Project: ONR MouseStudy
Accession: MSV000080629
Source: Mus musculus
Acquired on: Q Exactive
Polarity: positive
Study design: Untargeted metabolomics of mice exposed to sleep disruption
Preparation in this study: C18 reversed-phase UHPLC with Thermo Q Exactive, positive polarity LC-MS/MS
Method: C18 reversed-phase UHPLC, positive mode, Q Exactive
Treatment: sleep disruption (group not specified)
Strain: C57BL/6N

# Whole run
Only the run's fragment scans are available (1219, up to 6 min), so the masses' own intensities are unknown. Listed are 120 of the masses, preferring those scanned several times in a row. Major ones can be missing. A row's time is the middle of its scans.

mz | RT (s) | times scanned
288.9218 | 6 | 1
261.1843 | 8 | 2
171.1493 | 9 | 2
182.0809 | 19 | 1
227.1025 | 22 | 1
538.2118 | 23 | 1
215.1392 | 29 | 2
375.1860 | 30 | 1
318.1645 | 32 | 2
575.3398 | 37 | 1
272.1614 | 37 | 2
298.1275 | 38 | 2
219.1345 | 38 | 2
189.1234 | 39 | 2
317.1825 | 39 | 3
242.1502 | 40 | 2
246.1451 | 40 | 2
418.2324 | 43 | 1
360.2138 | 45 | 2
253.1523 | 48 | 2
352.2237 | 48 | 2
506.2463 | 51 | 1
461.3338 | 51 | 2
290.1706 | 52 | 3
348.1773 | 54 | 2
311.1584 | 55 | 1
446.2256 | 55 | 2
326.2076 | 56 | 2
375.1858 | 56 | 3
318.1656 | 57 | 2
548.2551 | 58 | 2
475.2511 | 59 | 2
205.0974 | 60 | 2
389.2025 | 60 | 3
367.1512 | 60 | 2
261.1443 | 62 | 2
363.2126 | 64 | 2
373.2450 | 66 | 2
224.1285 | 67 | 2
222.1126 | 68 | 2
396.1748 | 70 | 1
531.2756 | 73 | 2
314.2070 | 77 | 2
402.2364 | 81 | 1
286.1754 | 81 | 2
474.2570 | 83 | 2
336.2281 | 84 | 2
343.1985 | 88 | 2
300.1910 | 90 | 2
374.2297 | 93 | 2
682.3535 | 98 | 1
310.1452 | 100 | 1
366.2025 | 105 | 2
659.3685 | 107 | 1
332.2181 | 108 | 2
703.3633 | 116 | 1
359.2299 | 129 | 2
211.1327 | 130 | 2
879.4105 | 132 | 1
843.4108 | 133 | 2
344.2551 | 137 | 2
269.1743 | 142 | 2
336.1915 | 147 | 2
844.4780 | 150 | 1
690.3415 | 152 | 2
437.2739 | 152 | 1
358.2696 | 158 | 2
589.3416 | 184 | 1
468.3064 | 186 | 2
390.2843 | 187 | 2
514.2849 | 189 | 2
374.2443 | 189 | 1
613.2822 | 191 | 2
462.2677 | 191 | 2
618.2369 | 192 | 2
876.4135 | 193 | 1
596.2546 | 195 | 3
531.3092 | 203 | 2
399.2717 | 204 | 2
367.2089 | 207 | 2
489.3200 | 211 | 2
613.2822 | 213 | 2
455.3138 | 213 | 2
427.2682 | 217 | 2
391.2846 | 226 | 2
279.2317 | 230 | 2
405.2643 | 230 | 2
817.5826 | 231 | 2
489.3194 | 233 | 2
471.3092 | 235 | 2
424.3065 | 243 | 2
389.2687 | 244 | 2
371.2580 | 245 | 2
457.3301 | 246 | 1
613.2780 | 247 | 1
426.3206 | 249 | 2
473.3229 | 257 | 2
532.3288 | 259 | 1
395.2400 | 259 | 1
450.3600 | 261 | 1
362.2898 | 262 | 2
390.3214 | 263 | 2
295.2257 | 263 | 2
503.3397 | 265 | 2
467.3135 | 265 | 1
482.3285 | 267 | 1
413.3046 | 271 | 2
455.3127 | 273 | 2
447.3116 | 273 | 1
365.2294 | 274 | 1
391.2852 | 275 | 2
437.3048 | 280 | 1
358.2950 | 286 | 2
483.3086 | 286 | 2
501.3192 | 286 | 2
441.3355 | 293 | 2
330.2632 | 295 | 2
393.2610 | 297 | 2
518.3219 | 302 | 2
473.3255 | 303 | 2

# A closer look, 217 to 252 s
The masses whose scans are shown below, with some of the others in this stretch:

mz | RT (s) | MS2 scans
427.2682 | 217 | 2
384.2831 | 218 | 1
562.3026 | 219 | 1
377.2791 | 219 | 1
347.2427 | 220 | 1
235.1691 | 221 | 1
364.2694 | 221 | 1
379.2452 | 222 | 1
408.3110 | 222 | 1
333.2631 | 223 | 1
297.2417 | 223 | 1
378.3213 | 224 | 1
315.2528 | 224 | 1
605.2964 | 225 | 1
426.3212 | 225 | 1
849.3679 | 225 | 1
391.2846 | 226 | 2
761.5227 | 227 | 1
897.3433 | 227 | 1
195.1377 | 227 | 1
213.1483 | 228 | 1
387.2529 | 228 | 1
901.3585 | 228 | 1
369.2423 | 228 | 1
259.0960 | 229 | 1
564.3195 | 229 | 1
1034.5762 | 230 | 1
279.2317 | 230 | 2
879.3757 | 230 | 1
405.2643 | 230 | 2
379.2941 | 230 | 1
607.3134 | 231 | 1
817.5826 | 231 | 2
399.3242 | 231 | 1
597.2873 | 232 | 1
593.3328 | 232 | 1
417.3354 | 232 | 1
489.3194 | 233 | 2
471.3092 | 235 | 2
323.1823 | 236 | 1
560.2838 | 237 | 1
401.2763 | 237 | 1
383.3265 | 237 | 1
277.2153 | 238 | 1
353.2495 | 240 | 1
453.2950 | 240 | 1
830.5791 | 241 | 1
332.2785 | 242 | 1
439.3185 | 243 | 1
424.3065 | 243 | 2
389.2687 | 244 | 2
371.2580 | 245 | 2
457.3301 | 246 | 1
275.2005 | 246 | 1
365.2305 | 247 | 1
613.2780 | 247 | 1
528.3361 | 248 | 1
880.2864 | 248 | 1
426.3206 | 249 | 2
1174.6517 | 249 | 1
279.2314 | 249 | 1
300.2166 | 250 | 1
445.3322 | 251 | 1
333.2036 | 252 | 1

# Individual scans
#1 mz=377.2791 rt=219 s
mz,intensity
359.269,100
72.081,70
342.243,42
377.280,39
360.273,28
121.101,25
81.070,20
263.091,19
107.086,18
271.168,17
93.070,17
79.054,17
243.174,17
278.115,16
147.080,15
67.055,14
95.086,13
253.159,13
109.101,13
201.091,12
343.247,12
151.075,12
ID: C22H37N2O3+; most likely C22H36N2O3 as [M+H]+. No structure assigned.
Peak formulas, by exact mass:
  67.055 C5H7+
  72.081 C4H10N+
  79.054 C6H7+
  81.070 C6H9+
  93.070 C7H9+
  95.086 C7H11+
  107.086 C8H11+
  109.101 C8H13+
  121.101 C9H13+
  147.080 C10H11O+
  151.075 C9H11O2+
  201.091 C13H13O2+
  243.174 C17H23O+ (C5H14N2O2 lost)
  342.243 C22H32NO2+ (H2O + NH3 lost)
  359.269 C22H35N2O2+ (H2O lost)
  377.280 precursor

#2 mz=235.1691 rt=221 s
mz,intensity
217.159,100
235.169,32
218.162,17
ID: The ion is C15H23O2+.
Peak formulas, by exact mass:
  217.159 C15H21O+ (H2O lost)
  235.169 precursor

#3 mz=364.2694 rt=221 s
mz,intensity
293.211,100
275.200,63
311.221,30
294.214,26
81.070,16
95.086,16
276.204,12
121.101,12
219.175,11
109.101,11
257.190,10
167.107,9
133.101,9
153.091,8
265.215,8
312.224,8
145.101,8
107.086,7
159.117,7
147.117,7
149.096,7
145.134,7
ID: C18H38NO6+; most likely C18H34O6 as [M+NH4]+. No structure assigned. Likely class: Fatty Acyls.
Peak formulas, by exact mass:
  81.070 C6H9+
  95.086 C7H11+
  107.086 C8H11+
  109.101 C8H13+
  121.101 C9H13+
  133.101 C10H13+
  145.101 C11H13+
  147.117 C11H15+
  149.096 C10H13O+
  153.091 C9H13O2+
  159.117 C12H15+
  167.107 C10H15O2+
  219.175 C15H23O+
  265.215 C17H29O2+
  275.200 C18H27O2+
  293.211 C18H29O3+
  311.221 C18H31O4+ (2 H2O + NH3 lost)
Ranked candidates for C18H34O6 [M+NH4]+:
  Phloionic acid, O=C(O)CCCCCCCC(O)C(O)CCCCCCCC(=O)O 46%
  none of these 54%

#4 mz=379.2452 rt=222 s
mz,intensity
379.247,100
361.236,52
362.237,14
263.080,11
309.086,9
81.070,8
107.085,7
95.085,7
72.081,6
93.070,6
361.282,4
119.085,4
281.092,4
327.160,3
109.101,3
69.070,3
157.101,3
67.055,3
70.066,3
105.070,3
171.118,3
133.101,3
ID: The ion is C20H36NaO5+.
Peak formulas, by exact mass:
  67.055 C5H7+
  69.070 C5H9+
  81.070 C6H9+
  93.070 C7H9+
  95.085 C7H11+
  105.070 C8H9+
  107.085 C8H11+
  109.101 C8H13+
  119.085 C9H11+
  133.101 C10H13+
  157.101 C12H13+
  171.118 C13H15+
  361.236 C20H34NaO4+ (H2O lost)
  379.247 precursor
Ranked candidates for C20H36O5 [M+Na]+:
  PGF1alpha (LMFA03010137), CCCCCC(O)C=CC1C(O)CC(O)C1CCCCCCC(=O)O 22%
  13,14-dihydro Prostaglandin E1, CCCCCC(O)CCC1C(O)CC(=O)C1CCCCCCC(=O)O 4%
  none of these 74%

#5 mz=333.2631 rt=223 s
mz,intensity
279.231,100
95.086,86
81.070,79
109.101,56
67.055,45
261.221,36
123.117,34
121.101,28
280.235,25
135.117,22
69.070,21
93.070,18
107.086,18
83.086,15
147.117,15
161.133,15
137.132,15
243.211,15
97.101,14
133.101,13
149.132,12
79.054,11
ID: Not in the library, but it fragments like 13,14-dihydro Prostaglandin F1-alpha (CCCCCC(O)CCC1C(O)CC(O)C1CCCCCCC(=O)O) offset by -26.0157 = -C2H2. Formula C18H36O5, [M+H]+. Probably C2H2 fewer; the site is not known. The formula is firmer than the structure.
Peak formulas, by exact mass:
  67.055 C5H7+
  69.070 C5H9+
  79.054 C6H7+
  81.070 C6H9+
  83.086 C6H11+
  93.070 C7H9+
  95.086 C7H11+
  97.101 C7H13+
  107.086 C8H11+
  109.101 C8H13+
  121.101 C9H13+
  123.117 C9H15+
  133.101 C10H13+
  135.117 C10H15+
  137.132 C10H17+
  147.117 C11H15+
  149.132 C11H17+
  161.133 C12H17+
  243.211 C18H27+
  261.221 C18H29O+
  279.231 C18H31O2+ (3 H2O lost)

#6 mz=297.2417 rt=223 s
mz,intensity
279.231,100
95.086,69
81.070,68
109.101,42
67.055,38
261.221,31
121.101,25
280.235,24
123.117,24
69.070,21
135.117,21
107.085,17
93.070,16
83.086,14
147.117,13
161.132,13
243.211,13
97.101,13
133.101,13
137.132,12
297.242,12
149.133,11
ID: Appears at about the same time as scan 5, and together they fit one molecule, C18H36O5, as [M+H]+ there and [M+H-2H2O]+ here. That would make the ion C18H33O3+.
Peak formulas, by exact mass:
  67.055 C5H7+
  69.070 C5H9+
  81.070 C6H9+
  83.086 C6H11+
  93.070 C7H9+
  95.086 C7H11+
  97.101 C7H13+
  107.085 C8H11+ (C10H22O3 lost)
  109.101 C8H13+ (C10H20O3 lost)
  121.101 C9H13+ (C9H20O3 lost)
  123.117 C9H15+ (C9H18O3 lost)
  133.101 C10H13+
  135.117 C10H15+ (C8H18O3 lost)
  137.132 C10H17+ (C8H16O3 lost)
  147.117 C11H15+
  149.133 C11H17+ (C7H16O3 lost)
  161.132 C12H17+
  243.211 C18H27+ (3 H2O lost)
  261.221 C18H29O+ (2 H2O lost)
  279.231 C18H31O2+ (H2O lost)
  297.242 precursor

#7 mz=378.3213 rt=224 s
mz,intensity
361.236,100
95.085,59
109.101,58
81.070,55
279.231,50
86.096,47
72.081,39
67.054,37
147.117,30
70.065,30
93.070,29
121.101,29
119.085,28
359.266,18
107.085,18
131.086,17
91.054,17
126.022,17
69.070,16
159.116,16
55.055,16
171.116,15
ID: Tentative composition C20H44NO5+. This spectrum alone may not be enough to confirm it.
Peak formulas, by exact mass:
  55.055 C4H7+
  67.054 C5H7+
  69.070 C5H9+
  81.070 C6H9+
  91.054 C7H7+
  93.070 C7H9+
  95.085 C7H11+
  107.085 C8H11+
  109.101 C8H13+
  119.085 C9H11+
  121.101 C9H13+
  131.086 C10H11+
  147.117 C11H15+
  159.116 C12H15+
  171.116 C13H15+
  279.231 C18H31O2+

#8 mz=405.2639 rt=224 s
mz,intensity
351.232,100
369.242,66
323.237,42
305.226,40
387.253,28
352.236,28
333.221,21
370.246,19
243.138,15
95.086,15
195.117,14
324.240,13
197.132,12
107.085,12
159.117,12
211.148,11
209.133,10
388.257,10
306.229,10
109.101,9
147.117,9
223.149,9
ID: Tentative: 3a-7,12-diketo-cholanic-acid (C24H36O5, [M+H]+), CC(CCC(=O)O)C1CCC2C3C(=O)CC4CC(O)CCC4(C)C3CC(=O)C12C, or a close isomer.
Peak formulas, by exact mass:
  95.086 C7H11+
  107.085 C8H11+
  109.101 C8H13+
  147.117 C11H15+
  159.117 C12H15+
  195.117 C15H15+
  197.132 C15H17+
  209.133 C16H17+
  211.148 C16H19+ (C8H18O5 lost)
  243.138 C16H19O2+ (C8H18O3 lost)
  305.226 C23H29+
  323.237 C23H31O+
  333.221 C24H29O+
  351.232 C24H31O2+ (3 H2O lost)
  369.242 C24H33O3+ (2 H2O lost)
  387.253 C24H35O4+ (H2O lost)

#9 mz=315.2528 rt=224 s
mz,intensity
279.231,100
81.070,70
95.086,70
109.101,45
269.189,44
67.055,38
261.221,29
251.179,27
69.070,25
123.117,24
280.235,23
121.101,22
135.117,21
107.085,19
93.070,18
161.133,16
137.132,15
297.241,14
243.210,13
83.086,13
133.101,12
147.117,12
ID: Elutes with scan 5, and the two masses fit one molecule, C18H36O5, as [M+H]+ there and [M+H-H2O]+ here. From this scan alone: A weak lead: FA 18:1;O2, C18H34O4, [M+H]+.
Peak formulas, by exact mass:
  67.055 C5H7+
  69.070 C5H9+
  81.070 C6H9+
  83.086 C6H11+
  93.070 C7H9+
  95.086 C7H11+
  107.085 C8H11+
  109.101 C8H13+
  121.101 C9H13+
  123.117 C9H15+ (C9H20O4 lost)
  133.101 C10H13+
  135.117 C10H15+
  137.132 C10H17+ (C8H18O4 lost)
  147.117 C11H15+
  161.133 C12H17+
  243.210 C18H27+
  261.221 C18H29O+ (3 H2O lost)
  279.231 C18H31O2+ (2 H2O lost)
  297.241 C18H33O3+ (H2O lost)

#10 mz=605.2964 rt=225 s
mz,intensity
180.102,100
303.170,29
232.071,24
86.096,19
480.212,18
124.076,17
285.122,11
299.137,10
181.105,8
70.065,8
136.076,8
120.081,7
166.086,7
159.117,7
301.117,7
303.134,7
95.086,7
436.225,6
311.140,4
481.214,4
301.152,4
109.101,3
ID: Tentative composition C33H41N4O7+.
Peak formulas, by exact mass:
  70.065 C4H8N+
  86.096 C5H12N+
  95.086 C7H11+
  120.081 C8H10N+
  124.076 C7H10NO+
  136.076 C8H10NO+
  159.117 C12H15+
  166.086 C9H12NO2+
  180.102 C10H14NO2+
  232.071 C11H10N3O3+
  285.122 C13H19NO6+•
  299.137 C17H19N2O3+
  301.117 C16H17N2O4+
  303.134 C16H19N2O4+
  303.170 C17H23N2O3+
  480.212 C26H30N3O6+ (C7H11NO lost)

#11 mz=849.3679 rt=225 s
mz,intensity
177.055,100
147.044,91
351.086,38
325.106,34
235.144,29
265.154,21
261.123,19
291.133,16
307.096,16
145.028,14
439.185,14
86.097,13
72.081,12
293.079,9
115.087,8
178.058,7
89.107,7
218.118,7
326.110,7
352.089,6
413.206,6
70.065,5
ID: Tentative composition C47H53N4O11+.
Peak formulas, by exact mass:
  70.065 C4H8N+
  72.081 C4H10N+
  86.097 C5H12N+
  89.107 C4H13N2+
  115.087 C5H11N2O+
  145.028 C9H5O2+
  147.044 C9H7O2+
  177.055 C10H9O3+
  218.118 C13H16NO2+
  235.144 C13H19N2O2+
  261.123 C14H17N2O3+
  265.154 C14H21N2O3+
  291.133 C15H19N2O4+
  413.206 C23H29N2O5+
  439.185 C24H27N2O6+

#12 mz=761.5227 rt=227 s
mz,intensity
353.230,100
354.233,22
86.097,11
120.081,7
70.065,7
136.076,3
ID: Fragments with one fitting formula: 120.081 C8H10N+, 86.097 C5H12N+, 70.065 C4H8N+.

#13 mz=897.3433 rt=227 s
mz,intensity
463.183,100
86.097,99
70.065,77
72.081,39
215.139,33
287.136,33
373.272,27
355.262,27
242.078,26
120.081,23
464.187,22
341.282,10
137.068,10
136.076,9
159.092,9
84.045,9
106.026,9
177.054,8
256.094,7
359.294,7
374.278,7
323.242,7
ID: Fragments with one fitting formula: 120.081 C8H10N+, 86.097 C5H12N+, 84.045 C4H6NO+, 72.081 C4H10N+, 70.065 C4H8N+. Commonly read as 120.081 (phenylalanine immonium), 86.097 (leucine or isoleucine immonium), 70.065 (proline immonium), though other structures fit.

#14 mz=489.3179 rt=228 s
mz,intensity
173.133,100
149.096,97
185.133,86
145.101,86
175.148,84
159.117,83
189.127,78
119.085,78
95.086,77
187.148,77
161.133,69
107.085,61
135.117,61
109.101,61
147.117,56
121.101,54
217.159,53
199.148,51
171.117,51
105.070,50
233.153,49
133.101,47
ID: [M+H]+ of C29H44O6; a weak lead is CC1(C)CCC2(C(=O)O)CCC3=C(CCC4C3(C)CCC3C4(C)CC(O)C(O)C3(C)C(=O)O)C2C1 or something close to it. This scan alone may not settle the call.
Peak formulas, by exact mass:
  95.086 C7H11+
  105.070 C8H9+
  107.085 C8H11+
  109.101 C8H13+
  119.085 C9H11+
  121.101 C9H13+
  133.101 C10H13+
  135.117 C10H15+
  145.101 C11H13+
  147.117 C11H15+
  149.096 C10H13O+
  159.117 C12H15+
  161.133 C12H17+
  171.117 C13H15+
  173.133 C13H17+
  175.148 C13H19+
  185.133 C14H17+
  187.148 C14H19+
  189.127 C13H17O+
  199.148 C15H19+
  217.159 C15H21O+
  233.153 C15H21O2+
Ranked candidates for C29H44O6 [M+H]+:
  CC1(C)CCC2(C(=O)O)CCC3=C(CCC4C3(C)CCC3C4(C)CC(O)C(O)C3(C)C(=O)O)C2C1 30%
  none of these 70%

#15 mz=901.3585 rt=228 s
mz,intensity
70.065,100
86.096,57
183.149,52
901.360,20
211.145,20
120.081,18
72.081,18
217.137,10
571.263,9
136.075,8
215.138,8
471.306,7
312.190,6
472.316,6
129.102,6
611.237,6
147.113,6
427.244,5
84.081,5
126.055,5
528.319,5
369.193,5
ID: C48H54N4NaO12+; most likely C48H54N4O12 as [M+Na]+. No structure assigned. This ion alone may not settle the call.
Peak formulas, by exact mass:
  70.065 C4H8N+
  72.081 C4H10N+
  84.081 C5H10N+
  86.096 C5H12N+
  120.081 C8H10N+
  126.055 C6H8NO2+
  129.102 C6H13N2O+
  136.075 C8H10NO+
  147.113 C6H15N2O2+
  183.149 C10H19N2O+
  215.138 C10H19N2O3+
  901.360 precursor

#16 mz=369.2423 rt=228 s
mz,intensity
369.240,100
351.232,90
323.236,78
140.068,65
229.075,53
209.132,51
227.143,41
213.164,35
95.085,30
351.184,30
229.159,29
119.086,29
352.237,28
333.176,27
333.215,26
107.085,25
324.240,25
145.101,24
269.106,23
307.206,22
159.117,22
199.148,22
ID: Elutes with scan 8, and together they fit one molecule, C24H36O5, as [M+H]+ there and [M+H-2H2O]+ here. Going by this scan only: Mass differences fit H2O to 351.232, CH2O2 to 323.236. Fragments with one fitting formula: 159.117 C12H15+, 145.101 C11H13+, 119.086 C9H11+, 107.085 C8H11+, 95.085 C7H11+.

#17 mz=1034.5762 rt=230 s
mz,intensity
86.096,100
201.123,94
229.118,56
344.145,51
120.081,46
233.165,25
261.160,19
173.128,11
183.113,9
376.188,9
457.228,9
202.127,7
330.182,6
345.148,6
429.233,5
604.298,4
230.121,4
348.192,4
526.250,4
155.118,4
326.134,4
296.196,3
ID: Tentative composition C49H80N9O15+.
Peak formulas, by exact mass:
  86.096 C5H12N+
  120.081 C8H10N+
  155.118 C8H15N2O+
  173.128 C8H17N2O2+
  183.113 C9H15N2O2+
  201.123 C9H17N2O3+
  229.118 C10H17N2O4+
  233.165 C14H21N2O+
  261.160 C15H21N2O2+
  330.182 C18H24N3O3+

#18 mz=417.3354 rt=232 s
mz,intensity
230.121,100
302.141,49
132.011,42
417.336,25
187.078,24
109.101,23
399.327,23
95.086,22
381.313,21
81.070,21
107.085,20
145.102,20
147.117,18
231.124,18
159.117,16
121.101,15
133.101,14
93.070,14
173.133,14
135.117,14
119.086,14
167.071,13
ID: The ion is C27H45O3+.
Peak formulas, by exact mass:
  81.070 C6H9+
  93.070 C7H9+
  95.086 C7H11+
  107.085 C8H11+
  109.101 C8H13+
  119.086 C9H11+
  121.101 C9H13+
  133.101 C10H13+
  135.117 C10H15+
  145.102 C11H13+
  147.117 C11H15+
  159.117 C12H15+
  167.071 C9H11O3+
  173.133 C13H17+
  381.313 C27H41O+ (2 H2O lost)
  399.327 C27H43O2+ (H2O lost)
  417.336 precursor
Ranked candidates for C27H44O3 [M+H]+:
  Secalciferol, C=C1CCC(O)CC1=CC=C1CCCC2(C)C1CCC2C(C)CCC(O)C(C)(C)O 19%
  CC(=C1C(O)CC2C3CCC4CC(O)CCC4(C)C3CCC12C)C1CCC(C)CO1 7%
  C=C1CCC(O)CC1=CC=C1CCCC2(C)C1CCC2C(C)CCCC(C)(O)CO 7%
  CC1=C(CCC(C)CO)OC2CC3C4CCC5CC(O)CCC5(C)C4CCC3(C)C12 5%
  20S,24S-dihydroxycholecalciferol, C=C1CCC(O)CC1=CC=C1CCCC2(C)C1CCC2C(C)(O)CCC(O)C(C)C 5%
  none of these 57%

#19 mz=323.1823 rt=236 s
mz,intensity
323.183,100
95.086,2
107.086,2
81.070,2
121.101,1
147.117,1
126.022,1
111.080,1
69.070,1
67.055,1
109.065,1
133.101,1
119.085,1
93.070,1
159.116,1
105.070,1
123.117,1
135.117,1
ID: C16H28NaO5+; most likely C16H28O5 as [M+Na]+. No structure assigned. This ion alone may not settle the call.
Peak formulas, by exact mass:
  67.055 C5H7+
  69.070 C5H9+
  81.070 C6H9+
  93.070 C7H9+
  95.086 C7H11+
  105.070 C8H9+
  107.086 C8H11+
  109.065 C7H9O+
  111.080 C7H11O+
  119.085 C9H11+
  121.101 C9H13+
  123.117 C9H15+
  133.101 C10H13+
  135.117 C10H15+ (C6H13NaO5 lost)
  147.117 C11H15+
  159.116 C12H15+
  323.183 precursor

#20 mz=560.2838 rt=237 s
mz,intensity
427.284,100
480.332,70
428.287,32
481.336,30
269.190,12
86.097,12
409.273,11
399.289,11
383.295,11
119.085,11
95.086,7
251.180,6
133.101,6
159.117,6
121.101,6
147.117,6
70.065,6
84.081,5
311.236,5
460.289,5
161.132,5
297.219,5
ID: Fragments with one fitting formula: 159.117 C12H15+, 147.117 C11H15+, 133.101 C10H13+, 121.101 C9H13+, 119.085 C9H11+, 95.086 C7H11+, 86.097 C5H12N+, 84.081 C5H10N+, 70.065 C4H8N+.

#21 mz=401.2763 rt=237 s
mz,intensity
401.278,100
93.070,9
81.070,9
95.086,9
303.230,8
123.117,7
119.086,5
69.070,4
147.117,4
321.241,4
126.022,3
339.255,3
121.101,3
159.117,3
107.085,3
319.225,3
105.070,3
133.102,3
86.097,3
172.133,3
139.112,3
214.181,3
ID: Tentative composition C22H38N2NaO3+. This ion alone may not settle the call.
Peak formulas, by exact mass:
  69.070 C5H9+
  81.070 C6H9+
  86.097 C5H12N+
  93.070 C7H9+
  95.086 C7H11+
  105.070 C8H9+
  107.085 C8H11+
  119.086 C9H11+
  121.101 C9H13+
  123.117 C9H15+
  133.102 C10H13+
  139.112 C9H15O+
  147.117 C11H15+
  159.117 C12H15+
  172.133 C9H18NO2+
  214.181 C12H24NO2+ (C10H14NNaO lost)
  319.225 C18H32NaO3+ (C4H6N2 lost)
  339.255 C21H34NNaO+•
  401.278 precursor

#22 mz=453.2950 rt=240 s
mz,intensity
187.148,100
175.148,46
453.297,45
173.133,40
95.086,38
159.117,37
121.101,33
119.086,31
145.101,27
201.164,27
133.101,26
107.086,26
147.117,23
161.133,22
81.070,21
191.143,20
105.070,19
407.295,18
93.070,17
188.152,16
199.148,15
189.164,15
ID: Formula candidates: C24H41N2O6+ 0.67. Top candidate: [M+H]+ of C24H40N2O6. Assuming C24H41N2O6+: assigned product ions: 201.164 C15H21+, 199.148 C15H19+, 191.143 C13H19O+, 189.164 C14H21+, 187.148 C14H19+, 175.148 C13H19+, 173.133 C13H17+, 161.133 C12H17+, 159.117 C12H15+, 147.117 C11H15+, 145.101 C11H13+, 133.101 C10H13+, 121.101 C9H13+, 119.086 C9H11+, 107.086 C8H11+, 105.070 C8H9+, 95.086 C7H11+, 93.070 C7H9+, 81.070 C6H9+.

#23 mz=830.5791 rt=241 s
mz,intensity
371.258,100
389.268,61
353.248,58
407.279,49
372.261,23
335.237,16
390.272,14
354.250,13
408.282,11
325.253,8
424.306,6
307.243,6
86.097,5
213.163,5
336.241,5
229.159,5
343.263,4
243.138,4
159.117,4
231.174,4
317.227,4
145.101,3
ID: Likely 7-Ketodeoxycholic acid, CC(CCC(=O)O)C1CCC2C3C(=O)CC4CC(O)CCC4(C)C3CC(O)C12C or a close isomer (C24H38O5, [2M+NH4]+). This ion alone may not settle the call.
Peak formulas, by exact mass:
  86.097 C5H12N+
  213.163 C16H21+
  229.159 C16H21O+
  307.243 C23H31+
  325.253 C23H33O+
  335.237 C24H31O+
  343.263 C23H35O2+
  353.248 C24H33O2+
  371.258 C24H35O3+
  389.268 C24H37O4+
  407.279 C24H39O5+
  424.306 C24H42NO5+

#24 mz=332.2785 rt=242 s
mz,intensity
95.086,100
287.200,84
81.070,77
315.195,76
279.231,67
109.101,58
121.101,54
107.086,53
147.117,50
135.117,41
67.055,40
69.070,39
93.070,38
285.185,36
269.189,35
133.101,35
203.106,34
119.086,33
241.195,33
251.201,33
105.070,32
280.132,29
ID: A weak lead: FA 18:1;O2, C18H34O4, [M+NH4]+.
Peak formulas, by exact mass:
  67.055 C5H7+
  69.070 C5H9+
  81.070 C6H9+
  93.070 C7H9+
  95.086 C7H11+
  105.070 C8H9+
  107.086 C8H11+
  109.101 C8H13+
  119.086 C9H11+
  121.101 C9H13+
  133.101 C10H13+
  135.117 C10H15+
  147.117 C11H15+
  251.201 C16H27O2+
  279.231 C18H31O2+ (2 H2O + NH3 lost)

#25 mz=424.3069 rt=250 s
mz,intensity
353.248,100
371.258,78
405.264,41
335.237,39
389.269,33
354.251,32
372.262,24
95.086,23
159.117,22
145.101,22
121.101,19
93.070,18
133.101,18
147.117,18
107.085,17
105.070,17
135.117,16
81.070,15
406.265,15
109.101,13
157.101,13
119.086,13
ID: Elutes with scan 23, and the two masses fit one molecule, C24H38O5, as [2M+NH4]+ there and [M+NH4]+ here. Going by this scan only: Likely 3-Dehydrocholic acid, CC(CCC(=O)O)C1CCC2C3C(O)CC4CC(=O)CCC4(C)C3CC(O)C12C or a close isomer (C24H38O5, [M+NH4]+). Likely class: Steroids and steroid derivatives. This scan alone may not settle the call.
Peak formulas, by exact mass:
  81.070 C6H9+
  93.070 C7H9+
  95.086 C7H11+
  105.070 C8H9+
  107.085 C8H11+
  109.101 C8H13+
  119.086 C9H11+
  121.101 C9H13+
  133.101 C10H13+
  135.117 C10H15+
  145.101 C11H13+
  147.117 C11H15+
  157.101 C12H13+
  159.117 C12H15+
  335.237 C24H31O+
  353.248 C24H33O2+
  371.258 C24H35O3+ (2 H2O + NH3 lost)
  389.269 C24H37O4+ (H2O + NH3 lost)
Ranked candidates for C24H38O5 [M+NH4]+:
  3-Dehydrocholic acid, CC(CCC(=O)O)C1CCC2C3C(O)CC4CC(=O)CCC4(C)C3CC(O)C12C 16%
  none of these 84%

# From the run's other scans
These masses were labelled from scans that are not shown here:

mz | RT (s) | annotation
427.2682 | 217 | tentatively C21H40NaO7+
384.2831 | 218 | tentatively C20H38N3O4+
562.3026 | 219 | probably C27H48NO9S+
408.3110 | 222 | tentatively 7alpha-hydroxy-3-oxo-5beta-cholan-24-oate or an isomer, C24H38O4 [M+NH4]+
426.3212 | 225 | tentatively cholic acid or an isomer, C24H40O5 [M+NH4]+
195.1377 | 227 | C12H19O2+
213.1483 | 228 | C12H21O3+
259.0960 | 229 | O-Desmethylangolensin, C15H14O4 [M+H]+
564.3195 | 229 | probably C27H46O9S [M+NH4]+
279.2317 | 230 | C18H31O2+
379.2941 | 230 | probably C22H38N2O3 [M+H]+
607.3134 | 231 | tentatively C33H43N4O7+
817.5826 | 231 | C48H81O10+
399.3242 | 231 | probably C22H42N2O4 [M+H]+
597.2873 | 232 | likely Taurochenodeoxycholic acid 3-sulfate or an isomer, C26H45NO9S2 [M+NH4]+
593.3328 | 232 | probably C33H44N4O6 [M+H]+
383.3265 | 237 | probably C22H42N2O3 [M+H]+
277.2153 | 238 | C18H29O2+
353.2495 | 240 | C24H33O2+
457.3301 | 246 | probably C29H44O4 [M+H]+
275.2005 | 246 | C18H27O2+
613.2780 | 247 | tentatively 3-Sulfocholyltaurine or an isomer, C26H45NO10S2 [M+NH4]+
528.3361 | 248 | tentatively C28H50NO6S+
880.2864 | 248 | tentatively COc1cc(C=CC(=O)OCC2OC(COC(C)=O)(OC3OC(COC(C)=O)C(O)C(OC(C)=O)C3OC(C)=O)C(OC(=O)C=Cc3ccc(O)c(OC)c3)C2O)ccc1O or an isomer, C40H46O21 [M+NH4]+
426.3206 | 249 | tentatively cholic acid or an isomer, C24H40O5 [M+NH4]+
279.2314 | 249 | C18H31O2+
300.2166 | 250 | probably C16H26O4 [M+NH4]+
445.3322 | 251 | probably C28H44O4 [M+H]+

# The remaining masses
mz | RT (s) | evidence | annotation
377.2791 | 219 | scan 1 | probably C22H36N2O3 [M+H]+
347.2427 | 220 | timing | probably [M+H]+ of the molecule that gives 364.2694 (C18H34O6)
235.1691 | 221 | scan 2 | C15H23O2+
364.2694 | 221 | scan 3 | probably C18H34O6 [M+NH4]+
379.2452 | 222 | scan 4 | C20H36NaO5+
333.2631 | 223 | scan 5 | probably C18H36O5 [M+H]+
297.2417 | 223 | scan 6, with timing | probably [M+H-H2O]+ of the molecule that gives 315.2528 (tentatively FA 18:1;O2)
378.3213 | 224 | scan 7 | tentatively C20H44NO5+
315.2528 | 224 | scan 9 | tentatively FA 18:1;O2, C18H34O4 [M+H]+
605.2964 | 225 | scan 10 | tentatively C33H41N4O7+
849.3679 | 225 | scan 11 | tentatively C47H53N4O11+
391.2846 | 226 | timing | probably [M+H]+ of the molecule that gives 408.3110 (tentatively 7alpha-hydroxy-3-oxo-5beta-cholan-24-oate or an isomer)
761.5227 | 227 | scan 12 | unknown
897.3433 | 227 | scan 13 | unknown
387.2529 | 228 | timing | probably [M+H-H2O]+ of the molecule that gives 405.2643 (tentatively 3a-7,12-diketo-cholanic-acid or an isomer)
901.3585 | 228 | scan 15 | probably C48H54N4O12 [M+Na]+
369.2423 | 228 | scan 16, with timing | probably [M+H-2H2O]+ of the molecule that gives 405.2643 (tentatively 3a-7,12-diketo-cholanic-acid or an isomer)
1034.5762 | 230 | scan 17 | tentatively C49H80N9O15+
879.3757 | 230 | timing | probably [M+H]+ of the molecule that gives 901.3585 (C48H54N4O12)
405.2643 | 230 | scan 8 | tentatively 3a-7,12-diketo-cholanic-acid or an isomer, C24H36O5 [M+H]+
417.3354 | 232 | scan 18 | C27H45O3+
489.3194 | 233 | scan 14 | tentatively CC1(C)CCC2(C(=O)O)CCC3=C(CCC4C3(C)CCC3C4(C)CC(O)C(O)C3(C)C(=O)O)C2C1 or an isomer, C29H44O6 [M+H]+
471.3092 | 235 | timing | probably [M+H-H2O]+ of the molecule that gives 489.3194 (C29H44O6)
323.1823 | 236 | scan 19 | probably C16H28O5 [M+Na]+
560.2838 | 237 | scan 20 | unknown
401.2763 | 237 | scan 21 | tentatively C22H38N2NaO3+
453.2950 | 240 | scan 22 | unknown
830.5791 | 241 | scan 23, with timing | likely 7-Ketodeoxycholic acid or an isomer, C24H38O5 [2M+NH4]+, though it may just be [2M+NH4]+ of the molecule that gives 424.3065 (likely 3-Dehydrocholic acid or an isomer)
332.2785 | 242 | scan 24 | tentatively FA 18:1;O2, C18H34O4 [M+NH4]+
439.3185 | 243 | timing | probably [M+H-H2O]+ of the molecule that gives 457.3301 (C29H44O4)
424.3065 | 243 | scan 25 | likely 3-Dehydrocholic acid or an isomer, C24H38O5 [M+NH4]+
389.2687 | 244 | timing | probably [M+H-H2O]+ of the molecule that gives 424.3065 (likely 3-Dehydrocholic acid or an isomer)
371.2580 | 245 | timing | probably [M+H-2H2O]+ of the molecule that gives 424.3065 (likely 3-Dehydrocholic acid or an isomer)
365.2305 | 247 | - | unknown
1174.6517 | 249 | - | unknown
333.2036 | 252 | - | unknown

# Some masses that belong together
- At 221 s, 2 masses probably come from one molecule, C18H34O6: 364.2694 [M+NH4]+ and 347.2427 [M+H]+.
- At 222 s, 2 masses probably come from one molecule, tentatively 7alpha-hydroxy-3-oxo-5beta-cholan-24-oate or an isomer (C24H38O4): 408.3110 [M+NH4]+ and 391.2846 [M+H]+.
- At 224 s, 2 masses probably come from one molecule, tentatively FA 18:1;O2 (C18H34O4): 315.2528 [M+H]+ and 297.2417 [M+H-H2O]+.
- At 228 s, 2 masses probably come from one molecule, C48H54N4O12: 901.3585 [M+Na]+ and 879.3757 [M+H]+.
- At 230 s, 3 masses probably come from one molecule, tentatively 3a-7,12-diketo-cholanic-acid or an isomer (C24H36O5): 405.2643 [M+H]+, 387.2529 [M+H-H2O]+ and 369.2423 [M+H-2H2O]+.
- At 233 s, 2 masses probably come from one molecule, tentatively CC1(C)CCC2(C(=O)O)CCC3=C(CCC4C3(C)CCC3C4(C)CC(O)C(O)C3(C)C(=O)O)C2C1 or an isomer (C29H44O6): 489.3194 [M+H]+ and 471.3092 [M+H-H2O]+.
- At 243 s, 3 masses probably come from one molecule, likely 3-Dehydrocholic acid or an isomer (C24H38O5): 424.3065 [M+NH4]+, 389.2687 [M+H-H2O]+ and 371.2580 [M+H-2H2O]+.
- At 246 s, 2 masses probably come from one molecule, C29H44O4: 457.3301 [M+H]+ and 439.3185 [M+H-H2O]+.